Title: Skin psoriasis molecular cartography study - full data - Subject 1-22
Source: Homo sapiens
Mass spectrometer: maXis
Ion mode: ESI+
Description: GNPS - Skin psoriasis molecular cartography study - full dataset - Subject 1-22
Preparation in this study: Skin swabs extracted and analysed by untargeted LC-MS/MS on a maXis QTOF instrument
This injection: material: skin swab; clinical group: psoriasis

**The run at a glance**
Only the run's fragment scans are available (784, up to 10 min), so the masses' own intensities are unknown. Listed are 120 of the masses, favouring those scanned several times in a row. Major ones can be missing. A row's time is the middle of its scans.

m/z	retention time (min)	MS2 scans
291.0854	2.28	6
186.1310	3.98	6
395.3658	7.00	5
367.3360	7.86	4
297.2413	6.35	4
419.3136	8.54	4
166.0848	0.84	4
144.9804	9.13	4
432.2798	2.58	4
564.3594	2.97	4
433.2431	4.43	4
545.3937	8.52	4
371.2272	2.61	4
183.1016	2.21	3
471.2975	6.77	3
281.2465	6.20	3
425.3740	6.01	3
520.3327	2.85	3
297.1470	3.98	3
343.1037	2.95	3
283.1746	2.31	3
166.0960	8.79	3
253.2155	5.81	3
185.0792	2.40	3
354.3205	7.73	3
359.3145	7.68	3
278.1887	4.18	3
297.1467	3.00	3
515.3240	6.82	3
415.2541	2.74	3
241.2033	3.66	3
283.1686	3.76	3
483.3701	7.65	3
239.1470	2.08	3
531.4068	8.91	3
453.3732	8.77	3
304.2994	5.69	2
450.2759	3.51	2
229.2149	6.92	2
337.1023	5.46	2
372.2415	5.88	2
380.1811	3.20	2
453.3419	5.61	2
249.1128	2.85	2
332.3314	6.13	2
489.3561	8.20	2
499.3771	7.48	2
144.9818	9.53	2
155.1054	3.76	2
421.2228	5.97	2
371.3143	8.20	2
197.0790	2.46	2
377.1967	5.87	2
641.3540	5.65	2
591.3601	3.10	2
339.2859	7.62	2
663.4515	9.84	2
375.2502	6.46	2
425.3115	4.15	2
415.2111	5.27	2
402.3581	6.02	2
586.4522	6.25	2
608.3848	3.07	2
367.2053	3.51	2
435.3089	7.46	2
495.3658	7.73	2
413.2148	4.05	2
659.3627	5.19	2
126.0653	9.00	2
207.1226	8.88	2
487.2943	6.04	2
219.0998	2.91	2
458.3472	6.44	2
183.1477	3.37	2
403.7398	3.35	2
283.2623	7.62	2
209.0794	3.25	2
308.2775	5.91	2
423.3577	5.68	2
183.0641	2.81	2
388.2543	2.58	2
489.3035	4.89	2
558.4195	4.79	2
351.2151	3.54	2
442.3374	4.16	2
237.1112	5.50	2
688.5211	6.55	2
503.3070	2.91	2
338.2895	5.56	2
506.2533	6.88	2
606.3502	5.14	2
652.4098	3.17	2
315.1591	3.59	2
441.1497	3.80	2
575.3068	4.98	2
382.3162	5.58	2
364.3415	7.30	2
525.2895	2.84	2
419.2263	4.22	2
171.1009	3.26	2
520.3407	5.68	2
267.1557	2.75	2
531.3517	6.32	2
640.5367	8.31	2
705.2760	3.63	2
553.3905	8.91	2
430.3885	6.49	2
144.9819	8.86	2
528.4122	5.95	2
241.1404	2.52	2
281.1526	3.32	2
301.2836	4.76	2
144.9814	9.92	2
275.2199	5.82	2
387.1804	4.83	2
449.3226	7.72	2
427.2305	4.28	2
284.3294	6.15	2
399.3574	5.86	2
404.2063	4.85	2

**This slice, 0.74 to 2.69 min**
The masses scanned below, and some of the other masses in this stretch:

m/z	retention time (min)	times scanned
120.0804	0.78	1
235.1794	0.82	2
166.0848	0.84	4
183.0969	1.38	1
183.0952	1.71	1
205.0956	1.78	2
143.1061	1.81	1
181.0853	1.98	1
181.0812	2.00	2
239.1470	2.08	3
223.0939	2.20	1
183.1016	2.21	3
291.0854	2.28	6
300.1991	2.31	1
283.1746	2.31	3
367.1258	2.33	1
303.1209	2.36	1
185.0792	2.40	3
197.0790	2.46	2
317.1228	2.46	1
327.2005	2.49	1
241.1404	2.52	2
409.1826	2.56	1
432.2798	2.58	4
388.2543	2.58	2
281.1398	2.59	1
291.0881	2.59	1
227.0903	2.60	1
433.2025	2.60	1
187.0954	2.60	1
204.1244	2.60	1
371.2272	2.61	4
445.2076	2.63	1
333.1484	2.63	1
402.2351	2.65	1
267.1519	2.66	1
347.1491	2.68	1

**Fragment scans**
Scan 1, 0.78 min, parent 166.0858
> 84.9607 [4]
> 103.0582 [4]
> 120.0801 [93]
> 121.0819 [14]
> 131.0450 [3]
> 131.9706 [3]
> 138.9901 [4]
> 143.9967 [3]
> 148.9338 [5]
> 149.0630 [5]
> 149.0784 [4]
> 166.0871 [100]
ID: Likely Phenylalanine, NC(Cc1ccccc1)C(=O)O (C9H11NO2, [M+H]+). This scan alone may not settle the call. Estimated probability 0.78.
Peaks: 120.0801 C8H10N+ phenylalanine immonium; 166.0871 C9H12NO2+ (precursor)
Possible structures for C9H11NO2 [M+H]+ (probability): Phenylalanine, NC(Cc1ccccc1)C(=O)O (0.78); other (0.22)

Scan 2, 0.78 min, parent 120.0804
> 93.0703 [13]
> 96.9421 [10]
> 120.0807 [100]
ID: Composition C8H10N+; not identified further. This scan alone may not settle the call. Estimated probability 0.93.
Peaks: 93.0703 C7H9+ (loss of HCN); 120.0807 C8H10N+ (precursor)

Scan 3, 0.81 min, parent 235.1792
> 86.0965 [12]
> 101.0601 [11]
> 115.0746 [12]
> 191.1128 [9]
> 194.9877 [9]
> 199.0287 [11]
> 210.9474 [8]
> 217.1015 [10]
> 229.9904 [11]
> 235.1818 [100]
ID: Ion formula probably C14H23N2O+. This scan alone may not settle the call.

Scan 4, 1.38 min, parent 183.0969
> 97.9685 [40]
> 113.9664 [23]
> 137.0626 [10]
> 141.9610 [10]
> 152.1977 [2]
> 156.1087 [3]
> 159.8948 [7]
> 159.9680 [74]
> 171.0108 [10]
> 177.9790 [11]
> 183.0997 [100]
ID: Reads as inorganic or metal-containing ion. Estimated probability 0.80.

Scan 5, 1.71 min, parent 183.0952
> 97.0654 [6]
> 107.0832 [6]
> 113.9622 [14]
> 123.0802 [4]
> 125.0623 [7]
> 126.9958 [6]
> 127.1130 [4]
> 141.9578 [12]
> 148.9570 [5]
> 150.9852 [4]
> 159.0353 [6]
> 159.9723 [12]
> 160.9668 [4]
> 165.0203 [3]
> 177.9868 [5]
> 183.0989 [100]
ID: Reads as inorganic or metal-containing ion. This scan alone may not settle the call. Estimated probability 0.76.

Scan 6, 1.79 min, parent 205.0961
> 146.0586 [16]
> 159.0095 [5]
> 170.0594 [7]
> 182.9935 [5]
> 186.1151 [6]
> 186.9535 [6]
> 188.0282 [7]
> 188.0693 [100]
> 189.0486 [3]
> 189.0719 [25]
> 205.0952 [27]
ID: Tentatively Tryptophan, NC(Cc1c[nH]c2ccccc12)C(=O)O or a related isomer (C11H12N2O2, [M+H]+). This scan alone may not settle the call. Estimated probability 0.68.
Peaks: 146.0586 C9H8NO+ (loss of C2H5NO); 170.0594 C11H8NO+ (loss of H2O + NH3); 188.0693 C11H10NO2+ (loss of NH3); 205.0952 C11H13N2O2+ (precursor)
Possible structures for C11H12N2O2 [M+H]+ (probability): Tryptophan, NC(Cc1c[nH]c2ccccc12)C(=O)O (0.41); other (0.59)

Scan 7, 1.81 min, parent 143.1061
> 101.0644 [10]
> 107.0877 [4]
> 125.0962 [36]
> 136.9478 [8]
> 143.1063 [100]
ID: Ion C8H15O2+, likely [M+H]+ of C8H14O2; structure open. Estimated probability 0.89.
Peaks: 125.0962 C8H13O+ (loss of H2O); 143.1063 C8H15O2+ (precursor)

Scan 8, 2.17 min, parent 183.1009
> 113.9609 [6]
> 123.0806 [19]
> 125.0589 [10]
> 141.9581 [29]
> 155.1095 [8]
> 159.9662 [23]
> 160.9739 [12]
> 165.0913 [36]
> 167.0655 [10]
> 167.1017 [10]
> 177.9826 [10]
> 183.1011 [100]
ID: Ion C10H15O3+, likely [M+H]+ of C10H14O3; structure open.

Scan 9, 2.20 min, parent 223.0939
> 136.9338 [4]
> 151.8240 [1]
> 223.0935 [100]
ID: Ion formula probably C10H16NaO4+. This scan alone may not settle the call.

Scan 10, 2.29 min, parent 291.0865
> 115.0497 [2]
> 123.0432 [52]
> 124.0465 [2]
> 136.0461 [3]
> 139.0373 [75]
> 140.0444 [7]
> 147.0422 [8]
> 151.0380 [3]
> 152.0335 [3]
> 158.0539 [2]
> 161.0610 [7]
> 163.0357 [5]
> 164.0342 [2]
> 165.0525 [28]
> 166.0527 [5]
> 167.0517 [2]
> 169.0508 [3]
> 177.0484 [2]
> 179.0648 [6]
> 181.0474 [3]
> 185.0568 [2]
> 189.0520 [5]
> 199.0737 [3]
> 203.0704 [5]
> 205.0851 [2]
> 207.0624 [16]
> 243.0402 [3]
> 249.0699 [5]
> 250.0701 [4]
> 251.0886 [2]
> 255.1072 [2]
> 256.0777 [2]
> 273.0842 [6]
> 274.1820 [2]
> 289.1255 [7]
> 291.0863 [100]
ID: Composition C15H15O6+; not identified further. This scan alone may not settle the call.

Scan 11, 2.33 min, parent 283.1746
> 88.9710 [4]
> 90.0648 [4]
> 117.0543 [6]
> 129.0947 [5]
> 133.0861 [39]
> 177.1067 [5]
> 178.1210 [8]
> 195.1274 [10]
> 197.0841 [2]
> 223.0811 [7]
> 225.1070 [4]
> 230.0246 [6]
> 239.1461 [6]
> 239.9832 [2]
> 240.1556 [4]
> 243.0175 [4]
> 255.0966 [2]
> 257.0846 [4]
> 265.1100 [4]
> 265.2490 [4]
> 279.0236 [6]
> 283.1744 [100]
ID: Composition C12H27O7+; not identified further. This scan alone may not settle the call.

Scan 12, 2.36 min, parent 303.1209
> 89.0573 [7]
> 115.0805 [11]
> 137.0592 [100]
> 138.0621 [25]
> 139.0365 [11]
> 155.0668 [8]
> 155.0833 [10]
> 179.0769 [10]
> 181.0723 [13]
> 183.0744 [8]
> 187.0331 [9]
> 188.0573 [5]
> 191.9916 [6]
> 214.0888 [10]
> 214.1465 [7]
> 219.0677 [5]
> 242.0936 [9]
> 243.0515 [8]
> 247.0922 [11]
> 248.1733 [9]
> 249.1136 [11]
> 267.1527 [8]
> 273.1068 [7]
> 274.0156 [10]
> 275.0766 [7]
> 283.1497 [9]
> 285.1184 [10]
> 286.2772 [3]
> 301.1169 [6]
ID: Ion C17H19O5+, likely [M+H]+ of C17H18O5; structure open. This scan alone may not settle the call. Estimated probability 0.79.
Peaks: 137.0592 C8H9O2+ (loss of C9H10O3); 249.1136 C14H17O4+ (loss of C3H2O)
Possible structures for C17H18O5 [M+H]+ (probability): 1,3-bis(4-hydroxy-2-methoxyphenyl)propan-1-one, COc1cc(O)ccc1CCC(=O)c1ccc(O)cc1OC (0.10); 1,3-bis(2-hydroxy-4-methoxyphenyl)propan-1-one, COc1ccc(CCC(=O)c2ccc(OC)cc2O)c(O)c1 (0.03); COc1ccc(CCC(=O)c2c(O)cc(C)cc2O)cc1O (0.03); other (0.84)

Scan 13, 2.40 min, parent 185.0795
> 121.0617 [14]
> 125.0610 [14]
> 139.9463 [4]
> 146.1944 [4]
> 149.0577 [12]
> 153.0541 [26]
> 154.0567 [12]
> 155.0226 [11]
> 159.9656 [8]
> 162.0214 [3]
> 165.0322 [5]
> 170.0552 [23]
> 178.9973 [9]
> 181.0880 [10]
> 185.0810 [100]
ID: Composition C9H13O4+; not identified further. This scan alone may not settle the call.

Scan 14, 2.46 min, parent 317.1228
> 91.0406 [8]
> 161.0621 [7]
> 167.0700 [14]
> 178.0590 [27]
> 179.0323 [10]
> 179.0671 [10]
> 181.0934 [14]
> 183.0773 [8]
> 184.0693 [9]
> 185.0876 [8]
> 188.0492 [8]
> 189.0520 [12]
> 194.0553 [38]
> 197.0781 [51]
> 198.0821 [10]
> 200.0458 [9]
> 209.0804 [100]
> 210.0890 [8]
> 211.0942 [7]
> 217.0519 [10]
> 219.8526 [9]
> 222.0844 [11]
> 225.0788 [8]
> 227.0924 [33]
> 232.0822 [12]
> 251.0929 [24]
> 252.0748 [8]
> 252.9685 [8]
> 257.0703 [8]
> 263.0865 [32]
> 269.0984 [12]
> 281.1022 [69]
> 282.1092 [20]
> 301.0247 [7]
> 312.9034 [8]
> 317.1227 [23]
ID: Ion C14H21O8+, likely [M+H]+ of C14H20O8; structure open. Estimated probability 0.71.
Peaks: 167.0700 C9H11O3+ (loss of C5H10O5); 209.0804 C11H13O4+ (loss of C3H8O4); 227.0924 C11H15O5+ (loss of C3H6O3); 251.0929 C13H15O5+; 281.1022 C14H17O6+ (loss of 2 H2O); 282.1092 C14H18O6+•; 317.1227 C14H21O8+ (precursor)

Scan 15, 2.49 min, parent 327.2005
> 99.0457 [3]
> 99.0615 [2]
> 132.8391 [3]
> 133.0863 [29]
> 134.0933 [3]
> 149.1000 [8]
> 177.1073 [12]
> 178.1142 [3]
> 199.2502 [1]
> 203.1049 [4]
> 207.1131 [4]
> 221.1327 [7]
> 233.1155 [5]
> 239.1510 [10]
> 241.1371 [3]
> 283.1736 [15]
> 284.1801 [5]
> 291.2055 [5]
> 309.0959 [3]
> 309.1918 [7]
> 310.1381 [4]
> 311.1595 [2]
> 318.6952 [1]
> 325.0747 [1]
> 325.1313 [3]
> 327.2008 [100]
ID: Composition C14H31O8+; not identified further. This scan alone may not settle the call.

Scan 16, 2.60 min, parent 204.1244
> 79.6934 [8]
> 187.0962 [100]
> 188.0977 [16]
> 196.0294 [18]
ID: Ion C10H14N5+, likely [M+H]+ of C10H13N5; structure open. Estimated probability 0.84.
Peaks: 187.0962 C10H11N4+ (loss of NH3)

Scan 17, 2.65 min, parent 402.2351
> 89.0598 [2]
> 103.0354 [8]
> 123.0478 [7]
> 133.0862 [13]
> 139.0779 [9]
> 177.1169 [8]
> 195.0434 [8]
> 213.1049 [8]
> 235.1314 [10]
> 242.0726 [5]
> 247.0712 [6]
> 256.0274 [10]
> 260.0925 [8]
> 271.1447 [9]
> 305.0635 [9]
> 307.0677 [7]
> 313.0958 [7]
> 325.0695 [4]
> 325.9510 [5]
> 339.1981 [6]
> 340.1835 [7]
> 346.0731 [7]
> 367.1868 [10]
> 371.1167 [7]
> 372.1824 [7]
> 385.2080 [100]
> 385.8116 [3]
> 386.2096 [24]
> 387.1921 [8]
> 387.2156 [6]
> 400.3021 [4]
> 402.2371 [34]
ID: Ion formula probably C20H33N3NaO4+. This scan alone may not settle the call. Estimated probability 0.75.
Peaks: 195.0434 C13H7O2+; 385.2080 C20H30N2NaO4+ (loss of NH3); 402.2371 C20H33N3NaO4+ (precursor)

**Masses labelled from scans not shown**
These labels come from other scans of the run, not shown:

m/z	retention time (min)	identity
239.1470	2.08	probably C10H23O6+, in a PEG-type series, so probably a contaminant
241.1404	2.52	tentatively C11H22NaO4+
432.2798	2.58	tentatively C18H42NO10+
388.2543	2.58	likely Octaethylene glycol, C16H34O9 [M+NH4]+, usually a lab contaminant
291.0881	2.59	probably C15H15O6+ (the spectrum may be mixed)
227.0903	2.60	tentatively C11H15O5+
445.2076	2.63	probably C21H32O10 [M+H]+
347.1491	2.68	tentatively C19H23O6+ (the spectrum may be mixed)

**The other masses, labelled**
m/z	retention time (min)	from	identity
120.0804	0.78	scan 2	probably C8H10N+
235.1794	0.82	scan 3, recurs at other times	tentatively C14H23N2O+ (perhaps background, or a peak's tail)
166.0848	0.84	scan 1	likely Phenylalanine, C9H11NO2 [M+H]+
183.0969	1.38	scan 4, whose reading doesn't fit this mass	no label
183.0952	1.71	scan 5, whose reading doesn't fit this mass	no label
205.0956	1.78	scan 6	tentatively Tryptophan or an isomer, C11H12N2O2 [M+H]+
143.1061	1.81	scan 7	probably C8H14O2 [M+H]+
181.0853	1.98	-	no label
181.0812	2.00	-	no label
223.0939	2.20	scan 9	tentatively C10H16NaO4+
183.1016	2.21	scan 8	probably C10H14O3 [M+H]+
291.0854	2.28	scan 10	probably C15H15O6+
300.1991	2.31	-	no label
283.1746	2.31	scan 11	probably C12H27O7+, in a PEG-type series, so probably a contaminant
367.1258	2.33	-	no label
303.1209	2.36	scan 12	probably C17H18O5 [M+H]+
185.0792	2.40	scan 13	probably C9H13O4+
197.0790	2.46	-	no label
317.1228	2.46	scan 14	probably C14H20O8 [M+H]+
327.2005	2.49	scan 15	probably C14H31O8+, in a PEG-type series, so probably a contaminant
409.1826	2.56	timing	probably [M+K]+ of the molecule that gives 388.2543 (likely Octaethylene glycol), usually a lab contaminant
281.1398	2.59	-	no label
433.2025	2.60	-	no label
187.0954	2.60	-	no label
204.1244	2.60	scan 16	probably C10H13N5 [M+H]+
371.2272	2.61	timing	probably [M+H]+ of the molecule that gives 388.2543 (likely Octaethylene glycol), usually a lab contaminant
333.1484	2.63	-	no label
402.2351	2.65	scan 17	tentatively C20H33N3NaO4+
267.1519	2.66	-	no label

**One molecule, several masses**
- At 2.58 min, 3 masses probably come from one molecule, likely Octaethylene glycol (C16H34O9), usually a lab contaminant: 388.2543 [M+NH4]+, 371.2272 [M+H]+ and 409.1826 [M+K]+.